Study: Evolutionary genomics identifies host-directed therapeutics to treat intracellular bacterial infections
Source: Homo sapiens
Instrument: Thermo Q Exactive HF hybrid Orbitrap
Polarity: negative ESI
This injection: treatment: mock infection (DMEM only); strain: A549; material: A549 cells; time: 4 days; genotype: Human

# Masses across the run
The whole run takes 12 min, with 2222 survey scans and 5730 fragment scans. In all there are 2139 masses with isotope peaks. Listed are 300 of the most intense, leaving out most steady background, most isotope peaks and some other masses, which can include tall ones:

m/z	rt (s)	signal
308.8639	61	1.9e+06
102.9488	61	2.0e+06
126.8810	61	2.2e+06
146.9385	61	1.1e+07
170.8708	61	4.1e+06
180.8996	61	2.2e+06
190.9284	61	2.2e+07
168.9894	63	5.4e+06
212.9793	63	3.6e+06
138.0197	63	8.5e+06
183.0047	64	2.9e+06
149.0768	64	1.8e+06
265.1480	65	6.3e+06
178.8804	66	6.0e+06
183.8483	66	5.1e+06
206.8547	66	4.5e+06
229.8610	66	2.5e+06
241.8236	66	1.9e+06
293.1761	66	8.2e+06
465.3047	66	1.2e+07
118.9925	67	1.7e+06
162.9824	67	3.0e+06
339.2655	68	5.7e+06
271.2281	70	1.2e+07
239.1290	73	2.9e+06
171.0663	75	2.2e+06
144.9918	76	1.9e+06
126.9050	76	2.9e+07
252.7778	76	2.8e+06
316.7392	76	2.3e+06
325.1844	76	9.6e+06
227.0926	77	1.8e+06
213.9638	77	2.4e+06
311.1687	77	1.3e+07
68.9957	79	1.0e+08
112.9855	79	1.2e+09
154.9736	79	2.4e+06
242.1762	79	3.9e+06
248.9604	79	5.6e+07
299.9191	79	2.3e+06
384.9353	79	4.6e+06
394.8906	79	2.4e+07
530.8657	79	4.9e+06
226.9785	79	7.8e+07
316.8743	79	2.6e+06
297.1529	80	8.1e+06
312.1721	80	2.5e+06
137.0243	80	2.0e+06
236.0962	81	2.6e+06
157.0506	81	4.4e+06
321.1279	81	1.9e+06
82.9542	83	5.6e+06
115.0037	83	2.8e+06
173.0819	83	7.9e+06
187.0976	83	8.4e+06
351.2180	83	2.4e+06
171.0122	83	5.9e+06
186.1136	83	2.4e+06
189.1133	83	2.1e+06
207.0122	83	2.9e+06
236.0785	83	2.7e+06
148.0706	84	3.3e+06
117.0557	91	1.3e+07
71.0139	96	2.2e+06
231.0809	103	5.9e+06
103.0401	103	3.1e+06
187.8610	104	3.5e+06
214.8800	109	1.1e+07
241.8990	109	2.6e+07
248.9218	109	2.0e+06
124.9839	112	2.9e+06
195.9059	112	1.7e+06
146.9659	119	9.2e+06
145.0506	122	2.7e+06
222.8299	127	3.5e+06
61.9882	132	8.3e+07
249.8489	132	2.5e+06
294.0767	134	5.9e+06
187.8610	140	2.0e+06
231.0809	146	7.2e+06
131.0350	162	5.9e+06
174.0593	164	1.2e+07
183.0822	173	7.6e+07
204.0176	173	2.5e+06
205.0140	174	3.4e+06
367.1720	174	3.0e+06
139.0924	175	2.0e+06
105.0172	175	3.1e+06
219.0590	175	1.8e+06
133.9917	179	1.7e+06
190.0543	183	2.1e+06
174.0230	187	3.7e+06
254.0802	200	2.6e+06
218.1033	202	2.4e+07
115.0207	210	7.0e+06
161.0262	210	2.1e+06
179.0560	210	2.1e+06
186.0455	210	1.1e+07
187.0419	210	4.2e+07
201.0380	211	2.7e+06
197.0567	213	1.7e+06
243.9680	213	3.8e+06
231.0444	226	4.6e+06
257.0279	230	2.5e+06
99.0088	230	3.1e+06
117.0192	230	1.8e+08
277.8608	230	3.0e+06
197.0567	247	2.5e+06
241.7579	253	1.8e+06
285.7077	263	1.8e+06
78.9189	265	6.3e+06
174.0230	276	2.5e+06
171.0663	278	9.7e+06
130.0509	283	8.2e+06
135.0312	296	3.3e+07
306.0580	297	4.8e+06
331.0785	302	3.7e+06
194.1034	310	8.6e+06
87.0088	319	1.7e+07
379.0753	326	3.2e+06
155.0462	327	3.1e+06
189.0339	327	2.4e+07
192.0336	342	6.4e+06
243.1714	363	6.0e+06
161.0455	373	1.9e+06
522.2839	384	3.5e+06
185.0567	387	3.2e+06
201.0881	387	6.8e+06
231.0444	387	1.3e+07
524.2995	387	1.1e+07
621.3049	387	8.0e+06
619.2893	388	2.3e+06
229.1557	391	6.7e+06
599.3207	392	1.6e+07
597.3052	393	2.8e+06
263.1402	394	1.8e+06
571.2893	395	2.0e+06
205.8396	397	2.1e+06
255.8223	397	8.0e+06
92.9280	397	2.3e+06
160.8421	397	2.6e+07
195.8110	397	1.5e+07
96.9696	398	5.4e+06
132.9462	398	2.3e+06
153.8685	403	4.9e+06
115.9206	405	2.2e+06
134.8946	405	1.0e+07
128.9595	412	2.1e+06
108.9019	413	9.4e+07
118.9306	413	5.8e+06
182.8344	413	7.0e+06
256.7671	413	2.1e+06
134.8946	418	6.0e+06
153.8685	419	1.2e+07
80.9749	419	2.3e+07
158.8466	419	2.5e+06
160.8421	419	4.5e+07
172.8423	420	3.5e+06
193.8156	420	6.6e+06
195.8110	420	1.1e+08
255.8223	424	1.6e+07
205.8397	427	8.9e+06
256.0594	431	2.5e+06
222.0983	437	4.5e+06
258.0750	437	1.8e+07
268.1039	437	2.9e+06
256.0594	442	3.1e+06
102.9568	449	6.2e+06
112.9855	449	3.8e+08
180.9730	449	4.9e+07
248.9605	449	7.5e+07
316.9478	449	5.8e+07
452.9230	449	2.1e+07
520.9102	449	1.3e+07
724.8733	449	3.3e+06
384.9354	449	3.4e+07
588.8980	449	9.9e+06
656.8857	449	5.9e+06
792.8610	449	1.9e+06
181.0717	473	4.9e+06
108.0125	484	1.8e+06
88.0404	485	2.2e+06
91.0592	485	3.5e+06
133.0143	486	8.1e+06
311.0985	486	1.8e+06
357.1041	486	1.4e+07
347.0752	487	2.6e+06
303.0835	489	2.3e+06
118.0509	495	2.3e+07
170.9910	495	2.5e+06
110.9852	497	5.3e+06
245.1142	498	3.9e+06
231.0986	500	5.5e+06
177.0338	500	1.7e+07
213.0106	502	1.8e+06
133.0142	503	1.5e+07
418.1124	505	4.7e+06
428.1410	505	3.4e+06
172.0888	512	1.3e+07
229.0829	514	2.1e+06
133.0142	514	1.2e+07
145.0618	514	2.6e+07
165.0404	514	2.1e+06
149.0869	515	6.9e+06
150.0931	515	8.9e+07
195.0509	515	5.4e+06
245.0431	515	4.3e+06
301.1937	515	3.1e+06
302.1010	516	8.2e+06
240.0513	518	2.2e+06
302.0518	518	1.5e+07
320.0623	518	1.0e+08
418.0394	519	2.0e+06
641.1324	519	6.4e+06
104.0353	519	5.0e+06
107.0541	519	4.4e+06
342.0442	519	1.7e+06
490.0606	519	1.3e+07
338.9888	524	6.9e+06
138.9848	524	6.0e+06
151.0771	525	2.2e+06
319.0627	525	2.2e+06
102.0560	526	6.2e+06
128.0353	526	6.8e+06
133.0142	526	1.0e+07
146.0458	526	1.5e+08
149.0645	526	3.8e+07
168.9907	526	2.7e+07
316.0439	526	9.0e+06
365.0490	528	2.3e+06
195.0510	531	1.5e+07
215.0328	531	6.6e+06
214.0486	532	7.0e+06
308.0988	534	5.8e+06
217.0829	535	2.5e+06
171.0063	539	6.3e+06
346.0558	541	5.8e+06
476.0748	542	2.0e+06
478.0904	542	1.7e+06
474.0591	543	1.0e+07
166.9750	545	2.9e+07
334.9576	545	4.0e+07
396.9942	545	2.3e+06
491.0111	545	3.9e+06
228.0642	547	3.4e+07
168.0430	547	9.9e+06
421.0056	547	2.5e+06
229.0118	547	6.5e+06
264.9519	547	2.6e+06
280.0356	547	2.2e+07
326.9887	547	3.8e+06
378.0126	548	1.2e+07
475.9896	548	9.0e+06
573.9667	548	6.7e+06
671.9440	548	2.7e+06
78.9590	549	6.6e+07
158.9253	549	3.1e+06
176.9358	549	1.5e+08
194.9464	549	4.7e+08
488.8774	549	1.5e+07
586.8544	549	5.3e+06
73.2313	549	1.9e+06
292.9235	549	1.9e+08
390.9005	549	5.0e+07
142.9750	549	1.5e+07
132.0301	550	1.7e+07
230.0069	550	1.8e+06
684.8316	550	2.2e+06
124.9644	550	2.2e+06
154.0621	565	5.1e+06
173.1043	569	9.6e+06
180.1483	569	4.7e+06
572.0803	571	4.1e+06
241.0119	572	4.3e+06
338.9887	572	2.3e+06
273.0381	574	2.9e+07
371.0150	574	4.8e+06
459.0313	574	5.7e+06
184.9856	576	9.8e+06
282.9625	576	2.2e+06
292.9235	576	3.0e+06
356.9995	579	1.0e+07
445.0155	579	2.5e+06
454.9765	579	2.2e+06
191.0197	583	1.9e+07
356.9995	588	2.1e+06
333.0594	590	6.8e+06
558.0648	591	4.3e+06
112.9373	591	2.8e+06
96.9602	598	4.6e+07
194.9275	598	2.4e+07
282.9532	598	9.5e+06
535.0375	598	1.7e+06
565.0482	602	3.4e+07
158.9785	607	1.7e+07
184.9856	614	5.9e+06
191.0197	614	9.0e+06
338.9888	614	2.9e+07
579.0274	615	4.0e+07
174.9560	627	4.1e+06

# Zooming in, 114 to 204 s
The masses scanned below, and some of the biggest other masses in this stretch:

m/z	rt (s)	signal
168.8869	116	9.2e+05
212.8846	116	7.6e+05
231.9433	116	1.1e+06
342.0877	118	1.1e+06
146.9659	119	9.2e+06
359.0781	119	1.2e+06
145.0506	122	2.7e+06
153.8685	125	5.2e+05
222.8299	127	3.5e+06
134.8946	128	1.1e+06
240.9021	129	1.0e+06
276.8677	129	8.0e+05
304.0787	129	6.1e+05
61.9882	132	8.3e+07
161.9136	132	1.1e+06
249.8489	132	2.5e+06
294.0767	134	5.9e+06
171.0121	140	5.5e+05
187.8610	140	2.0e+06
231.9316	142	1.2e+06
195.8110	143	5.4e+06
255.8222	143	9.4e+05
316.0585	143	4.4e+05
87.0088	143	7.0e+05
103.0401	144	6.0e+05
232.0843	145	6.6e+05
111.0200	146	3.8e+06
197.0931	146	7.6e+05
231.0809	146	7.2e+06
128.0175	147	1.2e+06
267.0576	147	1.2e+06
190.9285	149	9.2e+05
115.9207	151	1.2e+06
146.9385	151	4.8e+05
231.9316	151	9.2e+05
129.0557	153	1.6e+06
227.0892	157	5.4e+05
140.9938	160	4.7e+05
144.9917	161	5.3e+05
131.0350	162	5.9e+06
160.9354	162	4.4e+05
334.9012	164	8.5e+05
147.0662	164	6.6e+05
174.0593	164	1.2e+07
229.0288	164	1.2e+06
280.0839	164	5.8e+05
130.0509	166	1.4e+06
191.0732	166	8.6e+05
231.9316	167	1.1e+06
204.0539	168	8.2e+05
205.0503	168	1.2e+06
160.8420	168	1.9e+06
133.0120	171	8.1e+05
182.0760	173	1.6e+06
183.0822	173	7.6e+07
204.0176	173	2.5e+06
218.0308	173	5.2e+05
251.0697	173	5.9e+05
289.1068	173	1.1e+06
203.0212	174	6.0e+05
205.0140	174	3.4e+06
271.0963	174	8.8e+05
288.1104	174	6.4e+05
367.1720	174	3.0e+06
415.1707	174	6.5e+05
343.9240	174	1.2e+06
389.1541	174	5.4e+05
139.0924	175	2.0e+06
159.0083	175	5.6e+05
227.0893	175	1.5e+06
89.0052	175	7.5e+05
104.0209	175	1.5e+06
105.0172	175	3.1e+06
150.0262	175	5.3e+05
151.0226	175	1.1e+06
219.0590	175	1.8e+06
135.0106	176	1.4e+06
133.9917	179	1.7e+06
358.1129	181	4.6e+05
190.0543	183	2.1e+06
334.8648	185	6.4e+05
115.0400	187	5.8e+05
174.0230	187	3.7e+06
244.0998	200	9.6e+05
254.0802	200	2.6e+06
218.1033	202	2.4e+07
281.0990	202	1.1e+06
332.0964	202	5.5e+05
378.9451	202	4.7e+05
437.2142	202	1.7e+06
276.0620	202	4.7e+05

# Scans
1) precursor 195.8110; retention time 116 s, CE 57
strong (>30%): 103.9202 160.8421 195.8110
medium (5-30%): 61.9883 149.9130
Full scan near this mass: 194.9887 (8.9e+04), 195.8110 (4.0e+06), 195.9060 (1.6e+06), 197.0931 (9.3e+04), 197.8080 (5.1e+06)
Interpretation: Likely inorganic or metal-containing ion.

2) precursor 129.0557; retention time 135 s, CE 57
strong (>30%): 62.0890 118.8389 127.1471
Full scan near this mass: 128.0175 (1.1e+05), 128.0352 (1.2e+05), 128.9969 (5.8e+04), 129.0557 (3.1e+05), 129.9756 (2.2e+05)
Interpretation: The ion is C6H9O3-. Much of the strong signal is not assigned to this ion.

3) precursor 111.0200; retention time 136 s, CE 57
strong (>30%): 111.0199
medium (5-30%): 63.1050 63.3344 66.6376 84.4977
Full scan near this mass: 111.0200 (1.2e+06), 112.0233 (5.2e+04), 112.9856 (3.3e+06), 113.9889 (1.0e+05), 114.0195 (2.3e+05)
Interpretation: Tentative composition C4H3N2O2-. A better scan would help confirm this.

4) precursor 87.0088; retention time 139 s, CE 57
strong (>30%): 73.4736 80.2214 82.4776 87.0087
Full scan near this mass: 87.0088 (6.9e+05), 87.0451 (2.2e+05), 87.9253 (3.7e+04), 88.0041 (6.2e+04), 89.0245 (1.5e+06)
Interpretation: The ion is C3H3O3-. A better scan would help confirm this.

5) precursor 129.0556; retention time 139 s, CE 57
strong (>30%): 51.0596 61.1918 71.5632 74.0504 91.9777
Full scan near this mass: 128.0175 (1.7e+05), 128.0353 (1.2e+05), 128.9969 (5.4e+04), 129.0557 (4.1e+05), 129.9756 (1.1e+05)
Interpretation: The ion is C6H9O3-. Much of the strong signal is not assigned to this ion.

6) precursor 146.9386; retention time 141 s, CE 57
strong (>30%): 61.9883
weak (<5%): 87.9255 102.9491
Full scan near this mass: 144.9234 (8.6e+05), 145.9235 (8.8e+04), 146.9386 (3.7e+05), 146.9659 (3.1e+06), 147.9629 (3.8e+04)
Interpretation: Likely inorganic or metal-containing ion. A better scan would help confirm this. The spectrum may be mixed.

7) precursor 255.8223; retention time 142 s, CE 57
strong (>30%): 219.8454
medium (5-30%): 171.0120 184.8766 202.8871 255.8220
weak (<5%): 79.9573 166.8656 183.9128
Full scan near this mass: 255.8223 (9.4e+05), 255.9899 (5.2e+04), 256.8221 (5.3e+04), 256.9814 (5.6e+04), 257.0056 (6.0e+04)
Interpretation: Likely inorganic or metal-containing ion.

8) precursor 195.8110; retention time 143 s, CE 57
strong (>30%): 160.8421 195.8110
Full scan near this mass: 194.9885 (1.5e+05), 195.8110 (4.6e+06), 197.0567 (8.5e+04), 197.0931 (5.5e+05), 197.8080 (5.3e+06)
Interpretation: Likely inorganic or metal-containing ion.

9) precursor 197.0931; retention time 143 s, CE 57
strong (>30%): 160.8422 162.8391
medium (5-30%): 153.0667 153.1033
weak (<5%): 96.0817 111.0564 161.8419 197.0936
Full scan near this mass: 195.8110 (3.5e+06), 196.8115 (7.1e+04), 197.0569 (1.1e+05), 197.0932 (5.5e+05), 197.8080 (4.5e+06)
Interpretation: Precursor loses CO2 to 153.1033.

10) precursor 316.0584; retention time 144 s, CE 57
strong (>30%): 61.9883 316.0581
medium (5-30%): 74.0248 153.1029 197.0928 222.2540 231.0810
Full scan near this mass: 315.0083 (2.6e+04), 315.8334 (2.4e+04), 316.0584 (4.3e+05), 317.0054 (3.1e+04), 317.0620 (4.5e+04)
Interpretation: Tentative composition C9H15N3NaO6S-. Another ion of the same compound would help confirm this.
Assigned peaks: m/z 74.0248 C2H4NO2-; m/z 153.1029 C8H13N2O-; m/z 316.0581 precursor

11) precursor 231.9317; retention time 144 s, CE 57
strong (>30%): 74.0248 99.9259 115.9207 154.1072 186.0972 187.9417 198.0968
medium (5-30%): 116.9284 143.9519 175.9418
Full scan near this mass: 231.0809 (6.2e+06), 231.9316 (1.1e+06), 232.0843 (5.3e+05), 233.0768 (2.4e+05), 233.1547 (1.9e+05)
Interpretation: Likely inorganic or metal-containing ion.

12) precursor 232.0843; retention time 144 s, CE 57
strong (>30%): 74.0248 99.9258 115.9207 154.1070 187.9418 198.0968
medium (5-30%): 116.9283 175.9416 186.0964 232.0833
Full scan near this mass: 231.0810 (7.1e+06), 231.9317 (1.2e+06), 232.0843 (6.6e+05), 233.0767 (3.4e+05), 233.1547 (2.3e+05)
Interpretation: The ion is C9H15N2O3S-. The selected precursor is its M+1 isotope peak. The spectrum may be mixed.

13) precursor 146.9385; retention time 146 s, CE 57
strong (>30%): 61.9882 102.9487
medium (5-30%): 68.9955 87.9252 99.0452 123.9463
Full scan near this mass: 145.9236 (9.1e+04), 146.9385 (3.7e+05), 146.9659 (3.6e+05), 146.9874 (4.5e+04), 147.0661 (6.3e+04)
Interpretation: Likely inorganic or metal-containing ion. The spectrum may be mixed.

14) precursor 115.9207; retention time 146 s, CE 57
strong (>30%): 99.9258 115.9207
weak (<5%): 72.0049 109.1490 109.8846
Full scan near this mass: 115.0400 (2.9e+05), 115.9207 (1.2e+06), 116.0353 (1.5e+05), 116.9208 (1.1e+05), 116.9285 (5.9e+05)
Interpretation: Likely inorganic or metal-containing ion.

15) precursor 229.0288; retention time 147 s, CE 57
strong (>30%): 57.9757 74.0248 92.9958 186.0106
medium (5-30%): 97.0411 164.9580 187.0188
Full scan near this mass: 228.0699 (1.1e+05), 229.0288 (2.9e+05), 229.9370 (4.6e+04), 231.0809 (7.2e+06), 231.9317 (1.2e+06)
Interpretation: C8H9N2O4S-; most likely C8H10N2O4S as [M-H]-. No structure assigned. Class: Carboxylic acids and derivatives. A better scan would help confirm this.
Assigned peaks: m/z 57.9757 CNS-; m/z 74.0248 C2H4NO2-; m/z 97.0411 C4H5N2O-; m/z 186.0106 C6H6N2O3S-•; m/z 187.0188 C6H7N2O3S- (loss of C2H2O)

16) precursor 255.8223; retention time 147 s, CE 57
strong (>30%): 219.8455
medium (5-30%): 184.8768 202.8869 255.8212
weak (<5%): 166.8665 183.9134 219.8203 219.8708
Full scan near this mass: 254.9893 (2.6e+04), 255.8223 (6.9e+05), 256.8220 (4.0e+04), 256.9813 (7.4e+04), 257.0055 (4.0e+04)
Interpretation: Likely inorganic or metal-containing ion.

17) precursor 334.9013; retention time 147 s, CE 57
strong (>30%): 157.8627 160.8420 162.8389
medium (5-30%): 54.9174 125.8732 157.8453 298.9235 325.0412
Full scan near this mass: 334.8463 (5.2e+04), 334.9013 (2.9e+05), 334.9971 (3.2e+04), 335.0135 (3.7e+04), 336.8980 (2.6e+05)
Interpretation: Likely inorganic or metal-containing ion.

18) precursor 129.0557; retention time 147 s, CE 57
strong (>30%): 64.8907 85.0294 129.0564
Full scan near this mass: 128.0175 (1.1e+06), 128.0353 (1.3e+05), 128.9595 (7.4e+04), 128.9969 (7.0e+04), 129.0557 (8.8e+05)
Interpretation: The ion is C6H9O3-. A better scan would help confirm this.
Assigned peaks: m/z 85.0294 C4H5O2- (loss of C2H4O); m/z 129.0564 precursor

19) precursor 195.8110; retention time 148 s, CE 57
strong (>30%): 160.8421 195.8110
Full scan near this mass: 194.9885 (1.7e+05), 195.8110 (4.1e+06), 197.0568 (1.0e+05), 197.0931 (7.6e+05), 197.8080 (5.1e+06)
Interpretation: Likely inorganic or metal-containing ion. A better scan would help confirm this.

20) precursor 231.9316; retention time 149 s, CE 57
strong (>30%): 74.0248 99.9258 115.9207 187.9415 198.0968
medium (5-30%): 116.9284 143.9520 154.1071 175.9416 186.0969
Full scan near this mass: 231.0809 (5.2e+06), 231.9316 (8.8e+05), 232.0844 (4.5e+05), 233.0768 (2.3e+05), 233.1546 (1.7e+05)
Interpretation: Likely inorganic or metal-containing ion.

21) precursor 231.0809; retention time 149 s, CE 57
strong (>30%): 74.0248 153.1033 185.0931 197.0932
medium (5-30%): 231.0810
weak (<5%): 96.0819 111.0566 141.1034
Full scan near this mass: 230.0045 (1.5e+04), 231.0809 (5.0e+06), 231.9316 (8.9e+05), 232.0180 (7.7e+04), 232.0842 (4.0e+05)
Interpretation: The ion is C9H15N2O3S-. Class: Carboxylic acids and derivatives.
Assigned peaks: m/z 74.0248 C2H4NO2-; m/z 96.0819 C6H10N-; m/z 141.1034 C7H13N2O- (loss of C2H2O2S); m/z 153.1033 C8H13N2O- (loss of CH2O2S); m/z 185.0931 C8H13N2O3- (loss of CH2S); m/z 197.0932 C9H13N2O3- (loss of H2S); m/z 231.0810 precursor

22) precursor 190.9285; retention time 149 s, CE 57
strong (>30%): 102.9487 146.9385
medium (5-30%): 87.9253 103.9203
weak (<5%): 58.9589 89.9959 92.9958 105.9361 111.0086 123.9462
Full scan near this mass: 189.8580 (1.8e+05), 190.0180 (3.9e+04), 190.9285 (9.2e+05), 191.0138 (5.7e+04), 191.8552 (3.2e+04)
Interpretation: Likely inorganic or metal-containing ion.

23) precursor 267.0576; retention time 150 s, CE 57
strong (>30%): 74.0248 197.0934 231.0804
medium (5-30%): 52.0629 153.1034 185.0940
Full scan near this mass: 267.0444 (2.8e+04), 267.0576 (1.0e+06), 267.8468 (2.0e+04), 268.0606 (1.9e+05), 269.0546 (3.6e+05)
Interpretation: Tentative composition C9H16ClN2O3S-. Class: Carboxylic acids and derivatives.
Assigned peaks: m/z 74.0248 C2H4NO2-; m/z 153.1034 C8H13N2O-; m/z 185.0940 C8H13N2O3- (loss of CH3ClS); m/z 197.0934 C9H13N2O3-; m/z 231.0804 C9H15N2O3S- (loss of HCl)

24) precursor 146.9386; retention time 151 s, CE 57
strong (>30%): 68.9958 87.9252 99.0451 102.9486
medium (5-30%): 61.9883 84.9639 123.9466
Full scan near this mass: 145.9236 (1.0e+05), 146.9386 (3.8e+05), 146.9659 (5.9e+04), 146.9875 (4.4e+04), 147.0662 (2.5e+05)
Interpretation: Likely inorganic or metal-containing ion. The spectrum may be mixed.

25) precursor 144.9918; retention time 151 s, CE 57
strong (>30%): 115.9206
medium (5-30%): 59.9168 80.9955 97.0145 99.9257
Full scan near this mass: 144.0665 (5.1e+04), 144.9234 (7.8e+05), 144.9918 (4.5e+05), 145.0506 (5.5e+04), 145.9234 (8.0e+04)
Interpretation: Tentative composition C3HF4O2-. A better scan would help confirm this. Much of the strong signal is not assigned to this ion. The spectrum may be mixed.

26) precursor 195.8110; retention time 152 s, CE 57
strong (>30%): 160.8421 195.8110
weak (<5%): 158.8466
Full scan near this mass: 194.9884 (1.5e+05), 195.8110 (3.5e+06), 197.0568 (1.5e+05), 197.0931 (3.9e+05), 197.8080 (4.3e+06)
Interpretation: Likely inorganic or metal-containing ion.

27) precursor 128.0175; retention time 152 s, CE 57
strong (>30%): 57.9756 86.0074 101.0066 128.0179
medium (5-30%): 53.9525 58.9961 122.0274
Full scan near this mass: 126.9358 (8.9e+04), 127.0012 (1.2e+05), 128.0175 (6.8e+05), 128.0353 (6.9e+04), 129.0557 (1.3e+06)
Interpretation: C5H6NOS-; most likely C5H7NOS as [M-H]-. No structure assigned.
Chance of each structure for C5H7NOS [M-H]-: 3-oxobutan-2-yl thiocyanate, CC(=O)C(C)SC#N (10%); not listed (90%)
Assigned peaks: m/z 57.9756 CNS- (loss of C4H6O); m/z 58.9961 C2H3S- (loss of C3H3NO); m/z 86.0074 C3H4NS- (loss of C2H2O); m/z 101.0066 C4H5OS- (loss of HCN); m/z 128.0179 precursor

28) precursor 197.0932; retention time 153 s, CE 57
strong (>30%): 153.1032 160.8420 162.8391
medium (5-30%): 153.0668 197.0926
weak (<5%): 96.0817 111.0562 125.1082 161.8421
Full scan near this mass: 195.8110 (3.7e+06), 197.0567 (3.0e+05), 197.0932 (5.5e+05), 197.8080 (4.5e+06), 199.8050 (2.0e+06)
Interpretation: Appears at about the same time as scan 21, whose fragments include this mass, so it may be a piece formed before the scan. From this scan alone: Precursor loses CO2 to 153.1032.

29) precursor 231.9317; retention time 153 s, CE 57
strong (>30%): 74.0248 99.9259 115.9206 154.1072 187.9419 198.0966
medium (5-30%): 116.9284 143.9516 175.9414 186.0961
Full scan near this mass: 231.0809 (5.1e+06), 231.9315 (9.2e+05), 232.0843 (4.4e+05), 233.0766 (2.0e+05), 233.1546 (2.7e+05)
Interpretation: Likely inorganic or metal-containing ion.

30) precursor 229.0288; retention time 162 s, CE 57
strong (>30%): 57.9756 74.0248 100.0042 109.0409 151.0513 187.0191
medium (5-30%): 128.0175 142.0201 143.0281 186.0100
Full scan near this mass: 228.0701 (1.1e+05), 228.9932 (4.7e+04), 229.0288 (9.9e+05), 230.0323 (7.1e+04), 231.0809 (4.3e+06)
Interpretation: C8H9N2O4S-; most likely C8H10N2O4S as [M-H]-. No structure assigned. Class: Carboxylic acids and derivatives.
Assigned peaks: m/z 57.9756 CNS-; m/z 74.0248 C2H4NO2-; m/z 100.0042 C3H2NO3-; m/z 109.0409 C5H5N2O-; m/z 128.0175 C5H6NOS-; m/z 142.0201 C5H6N2OS-•; m/z 143.0281 C5H7N2OS- (loss of C3H2O3); m/z 151.0513 C7H7N2O2- (loss of CH2O2S); m/z 186.0100 C6H6N2O3S-•; m/z 187.0191 C6H7N2O3S- (loss of C2H2O)

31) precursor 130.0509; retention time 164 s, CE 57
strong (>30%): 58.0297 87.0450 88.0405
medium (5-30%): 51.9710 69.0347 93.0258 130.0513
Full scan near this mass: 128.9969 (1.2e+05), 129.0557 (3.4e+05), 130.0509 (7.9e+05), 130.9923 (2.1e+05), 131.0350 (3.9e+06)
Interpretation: The ion is C5H8NO3-. Class: Carboxylic acids and derivatives.
Assigned peaks: m/z 58.0297 C2H4NO- (loss of C3H4O2); m/z 69.0347 C4H5O- (loss of CH3NO2); m/z 87.0450 C4H7O2- (loss of HNCO); m/z 88.0405 C3H6NO2- (loss of C2H2O); m/z 130.0513 precursor

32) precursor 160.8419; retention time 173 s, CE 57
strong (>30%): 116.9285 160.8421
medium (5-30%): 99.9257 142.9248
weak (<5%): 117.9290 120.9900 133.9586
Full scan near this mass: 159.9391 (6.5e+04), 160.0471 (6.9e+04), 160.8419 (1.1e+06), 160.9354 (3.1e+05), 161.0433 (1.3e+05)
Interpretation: Likely inorganic or metal-containing ion. A better scan would help confirm this.

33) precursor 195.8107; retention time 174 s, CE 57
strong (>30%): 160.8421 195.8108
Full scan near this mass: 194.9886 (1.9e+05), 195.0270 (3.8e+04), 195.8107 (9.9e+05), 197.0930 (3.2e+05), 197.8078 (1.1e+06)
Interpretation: Likely inorganic or metal-containing ion. A better scan would help confirm this.

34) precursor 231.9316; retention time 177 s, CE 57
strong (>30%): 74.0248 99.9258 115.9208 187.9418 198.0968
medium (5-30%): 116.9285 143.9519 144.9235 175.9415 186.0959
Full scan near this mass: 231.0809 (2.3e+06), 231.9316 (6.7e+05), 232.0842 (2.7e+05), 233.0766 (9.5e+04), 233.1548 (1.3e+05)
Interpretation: Likely inorganic or metal-containing ion.

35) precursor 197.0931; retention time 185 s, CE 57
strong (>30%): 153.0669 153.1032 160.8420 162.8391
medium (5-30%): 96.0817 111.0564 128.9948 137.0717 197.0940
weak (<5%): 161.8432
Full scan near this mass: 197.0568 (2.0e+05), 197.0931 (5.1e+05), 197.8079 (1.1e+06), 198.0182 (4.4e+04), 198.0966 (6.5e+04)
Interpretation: This mass peaks at the same time as that of scan 21, which has this ion among its fragments, so it may be a piece broken off in the ion source. From this scan alone: Precursor loses CO2 to 153.1032.

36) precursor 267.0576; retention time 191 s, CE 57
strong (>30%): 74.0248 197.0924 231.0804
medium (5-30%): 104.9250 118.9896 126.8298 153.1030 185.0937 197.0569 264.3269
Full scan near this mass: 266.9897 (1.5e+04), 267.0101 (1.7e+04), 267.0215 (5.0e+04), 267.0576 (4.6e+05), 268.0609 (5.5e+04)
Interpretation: Tentative composition C9H16ClN2O3S-. Class: Carboxylic acids and derivatives.
Assigned peaks: m/z 74.0248 C2H4NO2-; m/z 118.9896 C4H4ClO2-; m/z 153.1030 C8H13N2O-; m/z 185.0937 C8H13N2O3- (loss of CH3ClS); m/z 197.0924 C9H13N2O3-; m/z 231.0804 C9H15N2O3S- (loss of HCl)

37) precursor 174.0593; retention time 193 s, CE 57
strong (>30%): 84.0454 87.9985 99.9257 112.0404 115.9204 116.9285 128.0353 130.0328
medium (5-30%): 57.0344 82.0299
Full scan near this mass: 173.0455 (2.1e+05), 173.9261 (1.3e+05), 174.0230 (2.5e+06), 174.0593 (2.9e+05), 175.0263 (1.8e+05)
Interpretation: Tentative composition C7H12NO2S-. A better scan would help confirm this. The spectrum may be mixed.
Assigned peaks: m/z 57.0344 C3H5O-; m/z 82.0299 C4H4NO- (loss of C3H8OS); m/z 84.0454 C4H6NO- (loss of C3H6OS); m/z 112.0404 C5H6NO2- (loss of C2H6S); m/z 130.0328 C5H8NOS- (loss of C2H4O)

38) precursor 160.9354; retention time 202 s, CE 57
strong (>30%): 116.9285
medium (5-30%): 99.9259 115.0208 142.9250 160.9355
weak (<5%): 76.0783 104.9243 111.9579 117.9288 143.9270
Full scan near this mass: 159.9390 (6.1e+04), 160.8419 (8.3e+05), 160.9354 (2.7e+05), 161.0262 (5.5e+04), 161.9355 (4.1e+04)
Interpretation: Likely inorganic or metal-containing ion. The spectrum may be mixed.

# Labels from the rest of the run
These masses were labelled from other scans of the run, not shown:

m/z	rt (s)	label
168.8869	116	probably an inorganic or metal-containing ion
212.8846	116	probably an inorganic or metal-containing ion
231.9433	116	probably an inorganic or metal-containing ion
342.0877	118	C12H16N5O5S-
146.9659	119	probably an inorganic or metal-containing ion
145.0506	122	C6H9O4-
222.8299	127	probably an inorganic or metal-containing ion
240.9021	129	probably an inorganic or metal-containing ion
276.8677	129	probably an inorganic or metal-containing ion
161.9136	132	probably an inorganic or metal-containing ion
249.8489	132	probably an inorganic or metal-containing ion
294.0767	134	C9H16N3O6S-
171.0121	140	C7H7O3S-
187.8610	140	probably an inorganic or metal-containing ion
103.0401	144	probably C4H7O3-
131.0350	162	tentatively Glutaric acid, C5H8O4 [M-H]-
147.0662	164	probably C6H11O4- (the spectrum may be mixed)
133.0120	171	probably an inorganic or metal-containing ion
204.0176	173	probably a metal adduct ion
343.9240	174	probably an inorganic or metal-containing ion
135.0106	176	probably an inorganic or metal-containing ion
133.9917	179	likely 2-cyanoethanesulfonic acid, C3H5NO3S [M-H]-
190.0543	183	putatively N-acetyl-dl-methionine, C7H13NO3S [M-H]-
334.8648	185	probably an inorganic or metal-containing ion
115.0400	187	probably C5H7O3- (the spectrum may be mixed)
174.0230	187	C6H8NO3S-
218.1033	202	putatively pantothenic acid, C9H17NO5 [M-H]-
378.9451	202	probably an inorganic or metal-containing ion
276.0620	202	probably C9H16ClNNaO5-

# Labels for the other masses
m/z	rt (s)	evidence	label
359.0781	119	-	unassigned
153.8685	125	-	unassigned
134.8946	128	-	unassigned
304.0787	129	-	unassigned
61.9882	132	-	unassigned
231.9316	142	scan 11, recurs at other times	probably an inorganic or metal-containing ion (perhaps background, or a peak's tail)
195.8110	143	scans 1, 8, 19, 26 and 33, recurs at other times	probably an inorganic or metal-containing ion (perhaps background, or a peak's tail)
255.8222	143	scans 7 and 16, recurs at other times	probably an inorganic or metal-containing ion (perhaps background, or a peak's tail)
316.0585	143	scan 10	tentatively C9H15N3NaO6S-
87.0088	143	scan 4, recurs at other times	probably C3H3O3- (perhaps background, or a peak's tail)
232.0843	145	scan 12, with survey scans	probably an isotope peak of 231.0809
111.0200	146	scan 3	tentatively C4H3N2O2-
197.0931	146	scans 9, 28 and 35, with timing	probably an in-source fragment of the molecule that gives 231.0809 (C9H15N2O3S-)
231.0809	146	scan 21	C9H15N2O3S-
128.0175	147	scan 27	probably C5H7NOS [M-H]-
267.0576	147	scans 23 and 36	tentatively C9H16ClN2O3S-
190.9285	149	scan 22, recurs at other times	probably an inorganic or metal-containing ion (perhaps background, or a peak's tail)
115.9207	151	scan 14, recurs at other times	probably an inorganic or metal-containing ion (perhaps background, or a peak's tail)
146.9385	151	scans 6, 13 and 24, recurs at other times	probably an inorganic or metal-containing ion (perhaps background, or a peak's tail)
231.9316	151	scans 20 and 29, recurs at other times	probably an inorganic or metal-containing ion (perhaps background, or a peak's tail)
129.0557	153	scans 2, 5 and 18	probably C6H9O3- (the spectrum may be mixed)
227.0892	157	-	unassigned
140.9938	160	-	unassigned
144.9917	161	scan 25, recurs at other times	tentatively C3HF4O2- (the spectrum may be mixed) (perhaps background, or a peak's tail)
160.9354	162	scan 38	probably an inorganic or metal-containing ion
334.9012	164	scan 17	probably an inorganic or metal-containing ion
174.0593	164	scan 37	tentatively C7H12NO2S- (the spectrum may be mixed)
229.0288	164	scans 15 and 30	probably C8H10N2O4S [M-H]-
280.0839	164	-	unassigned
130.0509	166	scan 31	C5H8NO3-
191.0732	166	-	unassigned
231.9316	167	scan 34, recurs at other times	probably an inorganic or metal-containing ion (perhaps background, or a peak's tail)
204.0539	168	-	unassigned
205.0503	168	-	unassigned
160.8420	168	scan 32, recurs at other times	probably an inorganic or metal-containing ion (perhaps background, or a peak's tail)
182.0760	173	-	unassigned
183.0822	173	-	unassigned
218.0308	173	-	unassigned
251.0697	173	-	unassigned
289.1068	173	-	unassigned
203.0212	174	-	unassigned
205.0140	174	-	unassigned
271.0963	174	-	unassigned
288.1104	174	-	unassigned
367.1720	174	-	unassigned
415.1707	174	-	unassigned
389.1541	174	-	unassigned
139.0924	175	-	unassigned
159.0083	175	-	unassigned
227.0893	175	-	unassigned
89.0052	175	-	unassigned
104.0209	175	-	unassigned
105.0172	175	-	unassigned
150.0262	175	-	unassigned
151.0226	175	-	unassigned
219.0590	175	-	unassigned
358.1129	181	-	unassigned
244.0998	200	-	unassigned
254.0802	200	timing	probably [M+Cl]- of the molecule that gives 218.1033 (putatively pantothenic acid)
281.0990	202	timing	probably [M+NO3]- of the molecule that gives 218.1033 (putatively pantothenic acid)
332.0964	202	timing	probably [M+CF3COO]- of the molecule that gives 218.1033 (putatively pantothenic acid)
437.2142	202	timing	probably [2M-H]- of the molecule that gives 218.1033 (putatively pantothenic acid)

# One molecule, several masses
- At 202 s, 5 masses probably come from one molecule, putatively pantothenic acid (C9H17NO5): 218.1033 [M-H]-, 254.0802 [M+Cl]-, 281.0990 [M+NO3]-, 332.0964 [M+CF3COO]- and 437.2142 [2M-H]-.